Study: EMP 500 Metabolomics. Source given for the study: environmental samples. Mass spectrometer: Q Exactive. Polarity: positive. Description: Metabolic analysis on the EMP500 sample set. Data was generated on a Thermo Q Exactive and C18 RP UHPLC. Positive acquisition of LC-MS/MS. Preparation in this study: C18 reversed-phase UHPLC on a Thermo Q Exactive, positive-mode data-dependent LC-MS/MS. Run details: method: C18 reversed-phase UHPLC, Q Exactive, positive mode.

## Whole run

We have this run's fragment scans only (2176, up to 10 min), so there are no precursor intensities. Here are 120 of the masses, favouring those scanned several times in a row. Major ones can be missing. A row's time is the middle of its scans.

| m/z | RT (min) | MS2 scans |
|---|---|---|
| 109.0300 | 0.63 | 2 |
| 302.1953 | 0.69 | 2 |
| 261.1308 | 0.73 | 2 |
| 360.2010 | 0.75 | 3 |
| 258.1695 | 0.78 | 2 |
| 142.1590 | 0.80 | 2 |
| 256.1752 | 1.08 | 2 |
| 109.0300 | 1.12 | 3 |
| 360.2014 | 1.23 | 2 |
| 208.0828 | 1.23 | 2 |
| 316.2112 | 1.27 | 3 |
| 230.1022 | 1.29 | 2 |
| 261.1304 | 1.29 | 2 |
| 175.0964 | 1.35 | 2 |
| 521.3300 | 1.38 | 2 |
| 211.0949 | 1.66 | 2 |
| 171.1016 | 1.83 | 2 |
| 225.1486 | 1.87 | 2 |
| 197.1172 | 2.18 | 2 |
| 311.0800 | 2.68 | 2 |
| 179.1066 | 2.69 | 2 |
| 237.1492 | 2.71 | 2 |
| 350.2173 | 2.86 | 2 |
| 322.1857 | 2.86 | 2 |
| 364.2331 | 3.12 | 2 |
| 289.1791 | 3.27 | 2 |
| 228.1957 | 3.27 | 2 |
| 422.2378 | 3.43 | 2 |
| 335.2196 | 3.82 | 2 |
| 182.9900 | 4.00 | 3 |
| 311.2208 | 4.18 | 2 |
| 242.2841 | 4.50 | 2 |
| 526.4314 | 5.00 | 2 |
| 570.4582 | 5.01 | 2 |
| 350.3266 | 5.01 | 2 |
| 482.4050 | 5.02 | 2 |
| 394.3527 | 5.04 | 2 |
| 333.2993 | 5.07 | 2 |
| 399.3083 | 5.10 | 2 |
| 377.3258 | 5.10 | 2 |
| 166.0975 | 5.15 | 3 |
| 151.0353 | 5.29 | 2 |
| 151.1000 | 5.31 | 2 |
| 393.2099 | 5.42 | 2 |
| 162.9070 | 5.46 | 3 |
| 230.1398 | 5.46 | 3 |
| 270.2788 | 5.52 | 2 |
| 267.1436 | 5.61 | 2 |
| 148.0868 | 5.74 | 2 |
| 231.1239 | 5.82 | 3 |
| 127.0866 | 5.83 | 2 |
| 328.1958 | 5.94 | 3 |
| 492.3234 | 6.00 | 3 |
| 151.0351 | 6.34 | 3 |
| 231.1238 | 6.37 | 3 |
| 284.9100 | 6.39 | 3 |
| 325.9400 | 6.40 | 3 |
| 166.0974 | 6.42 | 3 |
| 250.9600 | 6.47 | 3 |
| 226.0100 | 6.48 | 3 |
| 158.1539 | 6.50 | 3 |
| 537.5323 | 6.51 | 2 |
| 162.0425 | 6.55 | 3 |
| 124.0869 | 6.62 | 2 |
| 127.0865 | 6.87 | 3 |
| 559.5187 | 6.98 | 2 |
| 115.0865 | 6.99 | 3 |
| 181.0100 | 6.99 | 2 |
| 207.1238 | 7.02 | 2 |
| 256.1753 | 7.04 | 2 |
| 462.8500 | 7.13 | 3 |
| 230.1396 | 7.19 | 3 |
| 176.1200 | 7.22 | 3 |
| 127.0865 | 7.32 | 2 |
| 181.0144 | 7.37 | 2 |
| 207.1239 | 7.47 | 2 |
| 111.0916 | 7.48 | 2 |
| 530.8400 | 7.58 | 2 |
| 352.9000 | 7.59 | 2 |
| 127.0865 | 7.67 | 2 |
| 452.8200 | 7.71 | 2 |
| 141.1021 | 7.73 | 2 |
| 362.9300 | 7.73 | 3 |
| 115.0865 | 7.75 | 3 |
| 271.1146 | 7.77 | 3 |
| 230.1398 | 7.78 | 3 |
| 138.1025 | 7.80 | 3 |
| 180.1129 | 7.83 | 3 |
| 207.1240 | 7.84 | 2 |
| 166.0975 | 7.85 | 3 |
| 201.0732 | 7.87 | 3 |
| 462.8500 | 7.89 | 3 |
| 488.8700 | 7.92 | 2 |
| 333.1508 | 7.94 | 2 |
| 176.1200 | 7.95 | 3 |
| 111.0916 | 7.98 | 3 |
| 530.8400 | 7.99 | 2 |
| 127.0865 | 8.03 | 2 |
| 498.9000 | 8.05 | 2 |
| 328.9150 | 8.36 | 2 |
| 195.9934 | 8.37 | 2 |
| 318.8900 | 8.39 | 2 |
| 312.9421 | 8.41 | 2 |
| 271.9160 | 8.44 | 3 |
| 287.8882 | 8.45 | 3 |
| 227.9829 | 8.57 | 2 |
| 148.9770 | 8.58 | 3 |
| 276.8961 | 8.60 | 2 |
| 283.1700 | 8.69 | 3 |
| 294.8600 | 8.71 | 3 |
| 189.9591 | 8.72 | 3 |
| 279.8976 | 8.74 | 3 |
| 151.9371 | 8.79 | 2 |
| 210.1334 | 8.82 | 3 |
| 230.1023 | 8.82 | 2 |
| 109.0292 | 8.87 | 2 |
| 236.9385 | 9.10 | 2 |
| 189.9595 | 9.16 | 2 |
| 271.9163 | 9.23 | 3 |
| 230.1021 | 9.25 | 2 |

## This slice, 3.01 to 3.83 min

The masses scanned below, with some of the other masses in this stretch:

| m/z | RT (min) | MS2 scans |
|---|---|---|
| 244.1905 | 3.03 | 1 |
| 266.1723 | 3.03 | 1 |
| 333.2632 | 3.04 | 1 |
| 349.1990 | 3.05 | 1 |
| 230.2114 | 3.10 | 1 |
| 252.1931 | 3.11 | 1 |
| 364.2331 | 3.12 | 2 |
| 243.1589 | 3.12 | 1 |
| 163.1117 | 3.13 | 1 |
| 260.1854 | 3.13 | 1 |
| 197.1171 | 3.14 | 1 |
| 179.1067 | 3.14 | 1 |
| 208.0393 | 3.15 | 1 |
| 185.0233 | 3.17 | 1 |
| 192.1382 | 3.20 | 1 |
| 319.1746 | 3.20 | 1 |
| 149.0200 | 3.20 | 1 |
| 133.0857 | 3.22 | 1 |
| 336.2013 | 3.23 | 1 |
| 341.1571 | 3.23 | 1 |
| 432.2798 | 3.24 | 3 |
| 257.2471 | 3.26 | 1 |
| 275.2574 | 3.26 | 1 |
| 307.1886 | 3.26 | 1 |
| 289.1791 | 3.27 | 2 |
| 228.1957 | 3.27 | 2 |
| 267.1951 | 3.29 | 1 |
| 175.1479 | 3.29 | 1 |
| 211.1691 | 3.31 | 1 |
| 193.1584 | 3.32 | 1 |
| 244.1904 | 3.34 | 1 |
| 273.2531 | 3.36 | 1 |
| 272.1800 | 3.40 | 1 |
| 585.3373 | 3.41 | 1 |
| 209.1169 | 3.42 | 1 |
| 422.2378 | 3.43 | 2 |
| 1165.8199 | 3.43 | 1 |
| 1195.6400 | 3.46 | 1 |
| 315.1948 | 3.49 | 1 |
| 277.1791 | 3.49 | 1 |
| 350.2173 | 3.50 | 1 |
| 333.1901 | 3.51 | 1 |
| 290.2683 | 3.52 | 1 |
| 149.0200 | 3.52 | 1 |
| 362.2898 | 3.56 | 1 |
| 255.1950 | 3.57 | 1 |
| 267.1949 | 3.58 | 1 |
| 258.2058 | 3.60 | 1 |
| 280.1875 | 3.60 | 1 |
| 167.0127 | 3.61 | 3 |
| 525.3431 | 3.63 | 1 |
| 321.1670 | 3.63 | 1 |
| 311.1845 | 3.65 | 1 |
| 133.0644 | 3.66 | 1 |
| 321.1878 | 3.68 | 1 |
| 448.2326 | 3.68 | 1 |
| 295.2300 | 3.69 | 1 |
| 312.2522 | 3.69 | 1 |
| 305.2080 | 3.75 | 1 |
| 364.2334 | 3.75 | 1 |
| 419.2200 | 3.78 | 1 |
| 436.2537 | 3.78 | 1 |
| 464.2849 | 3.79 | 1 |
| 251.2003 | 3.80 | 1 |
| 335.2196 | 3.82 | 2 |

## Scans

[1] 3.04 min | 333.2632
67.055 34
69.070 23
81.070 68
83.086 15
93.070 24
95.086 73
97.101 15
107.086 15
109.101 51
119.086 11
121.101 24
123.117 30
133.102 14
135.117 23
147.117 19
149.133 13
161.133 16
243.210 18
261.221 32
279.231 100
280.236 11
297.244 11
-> Level 3: related to the [M+H]+ ion of 13,14-dihydro Prostaglandin F1-alpha, CCCCCC(O)CCC1C(O)CC(O)C1CCCCCCC(=O)O, with -C2H2 (-26.0157 Da). Formula C18H36O5, [M+H]+. Suggests C2H2 fewer. The formula is firmer than the structure.
Peaks:
  67.055: C5H7+
  69.070: C5H9+
  81.070: C6H9+
  83.086: C6H11+
  93.070: C7H9+
  95.086: C7H11+
  97.101: C7H13+
  107.086: C8H11+
  109.101: C8H13+
  119.086: C9H11+
  121.101: C9H13+
  123.117: C9H15+
  133.102: C10H13+
  135.117: C10H15+
  147.117: C11H15+
  149.133: C11H17+
  161.133: C12H17+
  243.210: C18H27+
  261.221: C18H29O+
  279.231: C18H31O2+ (loss of 3 H2O)

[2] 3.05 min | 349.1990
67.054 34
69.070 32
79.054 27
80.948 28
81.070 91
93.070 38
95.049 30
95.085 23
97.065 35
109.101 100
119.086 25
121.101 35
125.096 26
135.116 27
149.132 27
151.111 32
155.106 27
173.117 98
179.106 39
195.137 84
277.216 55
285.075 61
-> The ion is C18H30NaO5+. Another ion of the same compound would help confirm this.
Peaks:
  67.054: C5H7+
  69.070: C5H9+
  79.054: C6H7+
  81.070: C6H9+
  93.070: C7H9+
  95.049: C6H7O+
  95.085: C7H11+
  97.065: C6H9O+
  109.101: C8H13+
  119.086: C9H11+
  121.101: C9H13+
  125.096: C8H13O+
  135.116: C10H15+
  149.132: C11H17+
  151.111: C10H15O+
  155.106: C9H15O2+
  173.117: C9H17O3+
  179.106: C11H15O2+
  195.137: C12H19O2+

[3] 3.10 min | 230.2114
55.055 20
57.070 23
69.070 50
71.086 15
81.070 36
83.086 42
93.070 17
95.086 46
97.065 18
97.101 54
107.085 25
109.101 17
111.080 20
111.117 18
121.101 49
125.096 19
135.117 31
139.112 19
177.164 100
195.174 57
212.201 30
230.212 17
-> The ion is C13H28NO2+. Likely class: Fatty Acyls.
Peaks:
  55.055: C4H7+
  57.070: C4H9+
  69.070: C5H9+
  71.086: C5H11+
  81.070: C6H9+
  83.086: C6H11+
  93.070: C7H9+
  95.086: C7H11+
  97.065: C6H9O+
  97.101: C7H13+
  107.085: C8H11+
  109.101: C8H13+
  111.080: C7H11O+
  111.117: C8H15+
  121.101: C9H13+
  125.096: C8H13O+
  135.117: C10H15+
  177.164: C13H21+ (loss of 2 H2O + NH3)
  195.174: C13H23O+ (loss of H2O + NH3)
  212.201: C13H26NO+ (loss of H2O)
  230.212: C13H28NO2+ (precursor)

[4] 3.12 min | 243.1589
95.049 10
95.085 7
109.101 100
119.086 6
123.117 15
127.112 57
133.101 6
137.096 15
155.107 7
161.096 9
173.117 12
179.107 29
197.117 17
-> C13H23O4+; most likely C13H22O4 as [M+H]+. No structure assigned.
Peaks:
  95.049: C6H7O+
  95.085: C7H11+
  109.101: C8H13+
  119.086: C9H11+
  123.117: C9H15+
  127.112: C8H15O+
  133.101: C10H13+
  137.096: C9H13O+
  155.107: C9H15O2+ (loss of C4H8O2)
  161.096: C11H13O+
  173.117: C9H17O3+ (loss of C4H6O)
  179.107: C11H15O2+
  197.117: C11H17O3+ (loss of C2H6O)
Possible structures for C13H22O4 [M+H]+ (probability):
  CCOC(=O)CC12OC(CCC1C)C(C)(C)O2 5%
  ethyl 3-methyl-2-(6-oxoheptyl)oxirane-2-carboxylate, CCOC(=O)C1(CCCCCC(C)=O)OC1C 3%
  none of these 92%

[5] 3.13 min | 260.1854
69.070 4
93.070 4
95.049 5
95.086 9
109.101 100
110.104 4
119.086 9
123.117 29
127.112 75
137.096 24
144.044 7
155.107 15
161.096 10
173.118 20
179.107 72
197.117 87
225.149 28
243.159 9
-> Comes out with scan 4, and the two masses fit one molecule, C13H22O4, as [M+H]+ there and [M+NH4]+ here. So this ion is probably C13H26NO4+.
Peaks:
  69.070: C5H9+
  93.070: C7H9+
  95.049: C6H7O+
  95.086: C7H11+
  109.101: C8H13+
  119.086: C9H11+
  123.117: C9H15+
  127.112: C8H15O+
  137.096: C9H13O+
  155.107: C9H15O2+
  161.096: C11H13O+
  173.118: C9H17O3+ (loss of C4H9NO)
  179.107: C11H15O2+
  197.117: C11H17O3+
  225.149: C13H21O3+ (loss of H2O + NH3)
  243.159: C13H23O4+ (loss of NH3)

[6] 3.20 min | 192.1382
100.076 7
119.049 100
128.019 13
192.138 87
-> The ion is C12H18NO+. Likely class: Benzene and substituted derivatives.
Peaks:
  100.076: C5H10NO+ (loss of C7H8)
  119.049: C8H7O+ (loss of C4H11N)
  192.138: C12H18NO+ (precursor)

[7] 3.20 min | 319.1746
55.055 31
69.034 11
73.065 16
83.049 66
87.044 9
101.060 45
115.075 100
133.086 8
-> C15H27O7+; most likely C15H26O7 as [M+H]+. No structure assigned.
Peaks:
  55.055: C4H7+
  69.034: C4H5O+
  73.065: C4H9O+
  83.049: C5H7O+
  87.044: C4H7O2+
  101.060: C5H9O2+
  115.075: C6H11O2+
  133.086: C6H13O3+

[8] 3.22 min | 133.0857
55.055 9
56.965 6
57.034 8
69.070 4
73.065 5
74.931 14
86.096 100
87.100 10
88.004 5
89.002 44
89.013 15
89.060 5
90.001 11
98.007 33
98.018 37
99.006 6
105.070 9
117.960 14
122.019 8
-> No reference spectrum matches. Formula: undetermined. Low-mass fragments fit 89.060 C4H9O2+, 73.065 C4H9O+, 57.034 C3H5O+, 55.055 C4H7+.

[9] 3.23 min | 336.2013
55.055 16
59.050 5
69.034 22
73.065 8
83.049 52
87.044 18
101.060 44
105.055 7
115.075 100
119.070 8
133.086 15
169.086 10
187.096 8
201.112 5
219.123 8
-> Elutes with scan 7, and together they fit one molecule, C15H26O7, as [M+H]+ there and [M+NH4]+ here. So this ion is probably C15H30NO7+.
Peaks:
  55.055: C4H7+
  59.050: C3H7O+
  69.034: C4H5O+
  73.065: C4H9O+
  83.049: C5H7O+
  87.044: C4H7O2+
  101.060: C5H9O2+
  105.055: C4H9O3+
  115.075: C6H11O2+
  119.070: C5H11O3+
  133.086: C6H13O3+
  169.086: C9H13O3+
  187.096: C9H15O4+
  201.112: C10H17O4+
  219.123: C10H19O5+

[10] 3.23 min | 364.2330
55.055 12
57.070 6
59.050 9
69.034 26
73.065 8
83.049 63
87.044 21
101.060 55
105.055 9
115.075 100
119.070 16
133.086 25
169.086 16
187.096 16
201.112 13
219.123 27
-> C17H34NO7+; most likely C17H30O7 as [M+NH4]+. No structure assigned.
Peaks:
  55.055: C4H7+
  57.070: C4H9+
  59.050: C3H7O+
  69.034: C4H5O+
  73.065: C4H9O+
  83.049: C5H7O+
  87.044: C4H7O2+
  101.060: C5H9O2+
  105.055: C4H9O3+
  115.075: C6H11O2+
  119.070: C5H11O3+
  133.086: C6H13O3+
  169.086: C9H13O3+
  187.096: C9H15O4+
  201.112: C10H17O4+
  219.123: C10H19O5+

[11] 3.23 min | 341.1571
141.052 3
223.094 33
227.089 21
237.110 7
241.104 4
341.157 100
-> Appears at about the same time as scan 7, and the two masses fit one molecule, C15H26O7, as [M+H]+ there and [M+Na]+ here. So this ion is probably C15H26NaO7+.
Peaks:
  141.052: C5H10NaO3+
  223.094: C10H16NaO4+
  227.089: C9H16NaO5+
  237.110: C11H18NaO4+
  241.104: C10H18NaO5+
  341.157: C15H26NaO7+ (precursor)

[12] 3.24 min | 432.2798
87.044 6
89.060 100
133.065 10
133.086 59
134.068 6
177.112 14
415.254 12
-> Likely Nonaethylene glycol, OCCOCCOCCOCCOCCOCCOCCOCCOCCO (C18H38O10, [M+NH4]+). Likely class: Organooxygen compounds.
Peaks:
  87.044: C4H7O2+
  89.060: C4H9O2+ (*CCOCCO)
  133.065: C9H9O+
  133.086: C6H13O3+ (*CCOCCOCCO)
  177.112: C8H17O4+ (*CCOCCOCCOCCO)
  415.254: C18H39O10+ (loss of NH3)
Possible structures for C18H38O10 [M+NH4]+ (probability):
  Nonaethylene glycol, OCCOCCOCCOCCOCCOCCOCCOCCOCCO 87%
  none of these 13%

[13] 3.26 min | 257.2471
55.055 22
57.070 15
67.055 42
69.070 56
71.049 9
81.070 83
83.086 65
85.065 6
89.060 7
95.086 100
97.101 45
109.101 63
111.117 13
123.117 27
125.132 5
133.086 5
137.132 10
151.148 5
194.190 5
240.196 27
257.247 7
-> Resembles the [M+H]+ spectrum of FA 16:1 (m/z 255.2319); the precursor differs by +H2. So [M+H]+ of C16H32O2. Reads as two more hydrogens (a reduced form). The scaffold is a hypothesis.
Peaks:
  55.055: C4H7+
  57.070: C4H9+
  67.055: C5H7+
  69.070: C5H9+
  71.049: C4H7O+
  81.070: C6H9+
  83.086: C6H11+
  85.065: C5H9O+
  95.086: C7H11+
  97.101: C7H13+
  109.101: C8H13+
  111.117: C8H15+
  123.117: C9H15+
  125.132: C9H17+
  137.132: C10H17+
  257.247: C16H33O2+ (precursor)

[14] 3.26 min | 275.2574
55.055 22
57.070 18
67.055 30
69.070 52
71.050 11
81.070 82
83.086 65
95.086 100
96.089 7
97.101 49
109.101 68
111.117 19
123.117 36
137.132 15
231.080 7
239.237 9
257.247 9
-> C16H35O3+; most likely C16H34O3 as [M+H]+. No structure assigned.
Peaks:
  55.055: C4H7+
  57.070: C4H9+
  67.055: C5H7+
  69.070: C5H9+
  71.050: C4H7O+
  81.070: C6H9+
  83.086: C6H11+
  95.086: C7H11+
  97.101: C7H13+
  109.101: C8H13+
  111.117: C8H15+
  123.117: C9H15+
  137.132: C10H17+
  239.237: C16H31O+ (loss of 2 H2O)
  257.247: C16H33O2+ (loss of H2O)

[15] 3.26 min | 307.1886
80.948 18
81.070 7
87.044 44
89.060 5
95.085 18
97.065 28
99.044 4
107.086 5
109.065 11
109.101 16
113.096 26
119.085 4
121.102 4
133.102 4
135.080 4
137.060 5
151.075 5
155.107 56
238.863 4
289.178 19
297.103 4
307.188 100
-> Tentative composition C16H28NaO4+. The call may need more than this one scan.
Peaks:
  81.070: C6H9+
  87.044: C4H7O2+
  95.085: C7H11+
  97.065: C6H9O+
  99.044: C5H7O2+
  107.086: C8H11+
  109.065: C7H9O+
  109.101: C8H13+
  113.096: C7H13O+
  119.085: C9H11+
  121.102: C9H13+
  133.102: C10H13+
  135.080: C9H11O+
  137.060: C8H9O2+
  151.075: C9H11O2+
  155.107: C9H15O2+
  289.178: C16H26NaO3+ (loss of H2O)
  307.188: C16H28NaO4+ (precursor)

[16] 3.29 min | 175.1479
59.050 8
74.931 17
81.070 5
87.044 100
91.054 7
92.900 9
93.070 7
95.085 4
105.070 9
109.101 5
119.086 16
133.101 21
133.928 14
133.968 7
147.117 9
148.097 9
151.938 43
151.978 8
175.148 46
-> Tentative composition C13H19+. A better scan would help confirm this. Some main peaks are unassigned, so the spectrum may be mixed.

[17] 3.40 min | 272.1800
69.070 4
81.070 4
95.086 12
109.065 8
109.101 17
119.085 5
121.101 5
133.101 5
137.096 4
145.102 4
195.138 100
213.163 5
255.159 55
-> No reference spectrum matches. Formula: undetermined. Low-mass fragments fit 109.101 C8H13+, 109.065 C7H9O+, 95.086 C7H11+.

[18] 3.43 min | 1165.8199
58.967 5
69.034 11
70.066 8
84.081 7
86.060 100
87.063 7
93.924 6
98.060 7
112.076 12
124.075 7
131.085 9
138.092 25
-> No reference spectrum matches. Formula: undetermined. Low-mass fragments fit 138.092 C8H12NO+, 131.085 C10H11+, 112.076 C6H10NO+, 98.060 C5H8NO+, 86.060 C4H8NO+, 84.081 C5H10N+, 70.066 C4H8N+, 69.034 C4H5O+.

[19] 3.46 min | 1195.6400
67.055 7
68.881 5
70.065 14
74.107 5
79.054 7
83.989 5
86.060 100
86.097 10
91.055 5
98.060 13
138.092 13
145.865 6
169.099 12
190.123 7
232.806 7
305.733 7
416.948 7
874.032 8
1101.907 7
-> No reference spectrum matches. Formula: undetermined. Low-mass fragments fit 138.092 C8H12NO+, 98.060 C5H8NO+, 91.055 C7H7+, 86.097 C5H12N+, 86.060 C4H8NO+, 79.054 C6H7+, 70.065 C4H8N+, 67.055 C5H7+.

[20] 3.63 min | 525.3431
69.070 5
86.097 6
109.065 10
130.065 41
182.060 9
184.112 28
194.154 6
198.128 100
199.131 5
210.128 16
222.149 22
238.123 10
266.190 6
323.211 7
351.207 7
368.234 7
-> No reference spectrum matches. Tentative formulas, best first: C30H45N4O4+, score 0.23. Low-mass fragments fit 130.065 C9H8N+, 109.065 C7H9O+, 86.097 C5H12N+, 69.070 C5H9+. Possible markers: 130.065 (indole methylene).

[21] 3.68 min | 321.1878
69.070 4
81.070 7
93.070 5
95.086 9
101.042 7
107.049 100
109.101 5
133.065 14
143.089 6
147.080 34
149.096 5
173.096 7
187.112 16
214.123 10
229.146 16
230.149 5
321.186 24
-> Tentative composition C19H29O2S+.
Peaks:
  69.070: C5H9+
  81.070: C6H9+
  93.070: C7H9+
  95.086: C7H11+
  101.042: C5H9S+
  107.049: C7H7O+
  109.101: C8H13+
  133.065: C9H9O+
  143.089: C8H15S+
  147.080: C10H11O+
  149.096: C10H13O+
  173.096: C12H13O+
  187.112: C13H15O+
  321.186: C19H29O2S+ (precursor)

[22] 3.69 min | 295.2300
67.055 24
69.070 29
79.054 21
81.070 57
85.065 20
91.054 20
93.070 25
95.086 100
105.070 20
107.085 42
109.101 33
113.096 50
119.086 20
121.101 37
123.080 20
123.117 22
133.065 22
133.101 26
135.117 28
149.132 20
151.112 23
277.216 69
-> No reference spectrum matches. Formula: undetermined. Low-mass fragments fit 95.086 C7H11+, 93.070 C7H9+, 91.054 C7H7+, 85.065 C5H9O+, 81.070 C6H9+, 79.054 C6H7+, 69.070 C5H9+, 67.055 C5H7+. Possible markers: 91.054 (benzyl or tropylium).

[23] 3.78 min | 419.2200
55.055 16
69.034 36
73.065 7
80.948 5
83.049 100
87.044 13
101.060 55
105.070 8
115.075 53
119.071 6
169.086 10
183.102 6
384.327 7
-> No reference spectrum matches. Tentative formulas, best first: C27H31O4+, score 0.19. Low-mass fragments fit 119.071 C5H11O3+, 115.075 C6H11O2+, 105.070 C8H9+, 101.060 C5H9O2+, 87.044 C4H7O2+, 83.049 C5H7O+, 73.065 C4H9O+, 69.034 C4H5O+, 55.055 C4H7+.

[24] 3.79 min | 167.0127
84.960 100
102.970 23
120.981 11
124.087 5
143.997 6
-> Reads as calcium adduct ion (CaC5H7N2O2+).

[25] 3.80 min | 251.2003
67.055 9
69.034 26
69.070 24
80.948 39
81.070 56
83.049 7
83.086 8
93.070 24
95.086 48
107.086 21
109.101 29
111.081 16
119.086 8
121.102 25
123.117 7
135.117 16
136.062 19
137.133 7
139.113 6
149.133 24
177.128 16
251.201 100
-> C16H27O2+; most likely C16H26O2 as [M+H]+. No structure assigned.
Peaks:
  67.055: C5H7+
  69.034: C4H5O+
  69.070: C5H9+
  81.070: C6H9+
  83.049: C5H7O+
  83.086: C6H11+
  93.070: C7H9+
  95.086: C7H11+
  107.086: C8H11+
  109.101: C8H13+
  111.081: C7H11O+
  119.086: C9H11+
  121.102: C9H13+
  123.117: C9H15+
  135.117: C10H15+
  137.133: C10H17+
  139.113: C9H15O+
  149.133: C11H17+
  177.128: C12H17O+ (loss of C4H10O)
  251.201: C16H27O2+ (precursor)

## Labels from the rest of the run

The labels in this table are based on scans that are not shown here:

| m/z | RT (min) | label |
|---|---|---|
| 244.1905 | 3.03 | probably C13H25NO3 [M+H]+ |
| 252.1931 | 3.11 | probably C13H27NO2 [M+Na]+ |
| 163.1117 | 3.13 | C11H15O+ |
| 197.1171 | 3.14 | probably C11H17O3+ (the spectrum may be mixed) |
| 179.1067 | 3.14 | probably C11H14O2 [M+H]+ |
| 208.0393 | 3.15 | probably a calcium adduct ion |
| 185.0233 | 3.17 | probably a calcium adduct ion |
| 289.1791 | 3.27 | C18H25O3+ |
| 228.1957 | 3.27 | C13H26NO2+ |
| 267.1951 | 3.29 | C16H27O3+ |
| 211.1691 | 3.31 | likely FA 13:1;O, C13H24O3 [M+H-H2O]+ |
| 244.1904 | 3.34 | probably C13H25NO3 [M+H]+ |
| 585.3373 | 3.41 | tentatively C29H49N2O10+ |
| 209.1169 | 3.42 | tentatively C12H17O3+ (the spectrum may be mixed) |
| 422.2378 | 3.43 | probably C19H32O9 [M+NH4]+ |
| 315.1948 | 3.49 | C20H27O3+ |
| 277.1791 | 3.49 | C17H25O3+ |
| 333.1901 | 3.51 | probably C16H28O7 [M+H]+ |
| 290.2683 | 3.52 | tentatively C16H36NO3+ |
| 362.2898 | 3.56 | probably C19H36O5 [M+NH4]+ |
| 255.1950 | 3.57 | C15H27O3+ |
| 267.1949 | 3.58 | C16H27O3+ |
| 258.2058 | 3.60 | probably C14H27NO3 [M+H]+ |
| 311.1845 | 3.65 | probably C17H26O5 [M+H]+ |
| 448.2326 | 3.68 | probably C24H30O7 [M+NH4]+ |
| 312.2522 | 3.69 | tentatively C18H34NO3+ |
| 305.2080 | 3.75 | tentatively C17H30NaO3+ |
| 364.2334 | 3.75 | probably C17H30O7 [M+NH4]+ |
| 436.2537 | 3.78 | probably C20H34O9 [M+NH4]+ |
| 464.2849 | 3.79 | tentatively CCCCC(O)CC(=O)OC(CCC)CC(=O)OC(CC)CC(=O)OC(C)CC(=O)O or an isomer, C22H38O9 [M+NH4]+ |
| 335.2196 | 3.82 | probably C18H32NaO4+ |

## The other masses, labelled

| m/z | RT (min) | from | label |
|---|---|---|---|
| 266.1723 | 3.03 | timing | probably [M+Na]+ of the molecule that gives 244.1905 (C13H25NO3) |
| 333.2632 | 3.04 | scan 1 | probably C18H36O5 [M+H]+ |
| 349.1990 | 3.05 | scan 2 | probably C18H30NaO5+ |
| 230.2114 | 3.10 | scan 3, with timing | probably [M+H]+ of the molecule that gives 252.1931 (C13H27NO2) |
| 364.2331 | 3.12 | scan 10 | probably C17H30O7 [M+NH4]+ |
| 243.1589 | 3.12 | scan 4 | probably C13H22O4 [M+H]+ |
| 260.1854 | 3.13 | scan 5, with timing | probably [M+NH4]+ of the molecule that gives 243.1589 (C13H22O4) |
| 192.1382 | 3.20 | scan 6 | C12H18NO+ |
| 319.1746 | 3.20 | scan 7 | probably C15H26O7 [M+H]+ |
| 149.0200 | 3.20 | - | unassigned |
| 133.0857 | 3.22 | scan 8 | unassigned |
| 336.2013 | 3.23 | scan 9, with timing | probably [M+NH4]+ of the molecule that gives 319.1746 (C15H26O7) |
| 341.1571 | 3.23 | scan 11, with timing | probably [M+Na]+ of the molecule that gives 319.1746 (C15H26O7) |
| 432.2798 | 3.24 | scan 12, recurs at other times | likely Nonaethylene glycol, C18H38O10 [M+NH4]+, usually a lab contaminant (perhaps background, or a peak's tail) |
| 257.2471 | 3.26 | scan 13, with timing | probably [M+H-H2O]+ of the molecule that gives 275.2574 (C16H34O3) |
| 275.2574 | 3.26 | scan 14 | probably C16H34O3 [M+H]+ |
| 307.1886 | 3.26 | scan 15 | tentatively C16H28NaO4+ |
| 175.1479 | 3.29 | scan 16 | tentatively C13H19+ (the spectrum may be mixed) |
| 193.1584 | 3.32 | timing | probably [M+H-2H2O]+ of the molecule that gives 211.1691 (likely FA 13:1;O) |
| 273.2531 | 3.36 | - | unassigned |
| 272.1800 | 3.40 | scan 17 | unassigned |
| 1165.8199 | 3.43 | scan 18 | unassigned |
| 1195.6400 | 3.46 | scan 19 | unassigned |
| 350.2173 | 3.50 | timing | probably [M+NH4]+ of the molecule that gives 333.1901 (C16H28O7) |
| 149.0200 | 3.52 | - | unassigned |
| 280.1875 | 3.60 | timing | probably [M+Na]+ of the molecule that gives 258.2058 (C14H27NO3) |
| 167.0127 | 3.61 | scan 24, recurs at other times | probably a calcium adduct ion (perhaps background, or a peak's tail) |
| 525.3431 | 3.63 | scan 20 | unassigned |
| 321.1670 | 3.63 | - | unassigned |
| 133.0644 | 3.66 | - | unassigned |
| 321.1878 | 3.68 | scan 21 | tentatively C19H29O2S+ |
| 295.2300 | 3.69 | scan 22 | unassigned |
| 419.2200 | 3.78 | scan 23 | unassigned |
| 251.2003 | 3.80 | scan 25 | probably C16H26O2 [M+H]+ |

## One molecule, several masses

- At 3.03 min, 2 masses probably come from one molecule, C13H25NO3: 244.1905 [M+H]+ and 266.1723 [M+Na]+.
- At 3.11 min, 2 masses probably come from one molecule, C13H27NO2: 252.1931 [M+Na]+ and 230.2114 [M+H]+.
- At 3.12 min, 2 masses probably come from one molecule, C13H22O4: 243.1589 [M+H]+ and 260.1854 [M+NH4]+.
- At 3.20 min, 3 masses probably come from one molecule, C15H26O7: 319.1746 [M+H]+, 341.1571 [M+Na]+ and 336.2013 [M+NH4]+.
- At 3.26 min, 2 masses probably come from one molecule, C16H34O3: 275.2574 [M+H]+ and 257.2471 [M+H-H2O]+.
- At 3.31 min, 2 masses probably come from one molecule, likely FA 13:1;O (C13H24O3): 211.1691 [M+H-H2O]+ and 193.1584 [M+H-2H2O]+.
- At 3.51 min, 2 masses probably come from one molecule, C16H28O7: 333.1901 [M+H]+ and 350.2173 [M+NH4]+.
- At 3.60 min, 2 masses probably come from one molecule, C14H27NO3: 258.2058 [M+H]+ and 280.1875 [M+Na]+.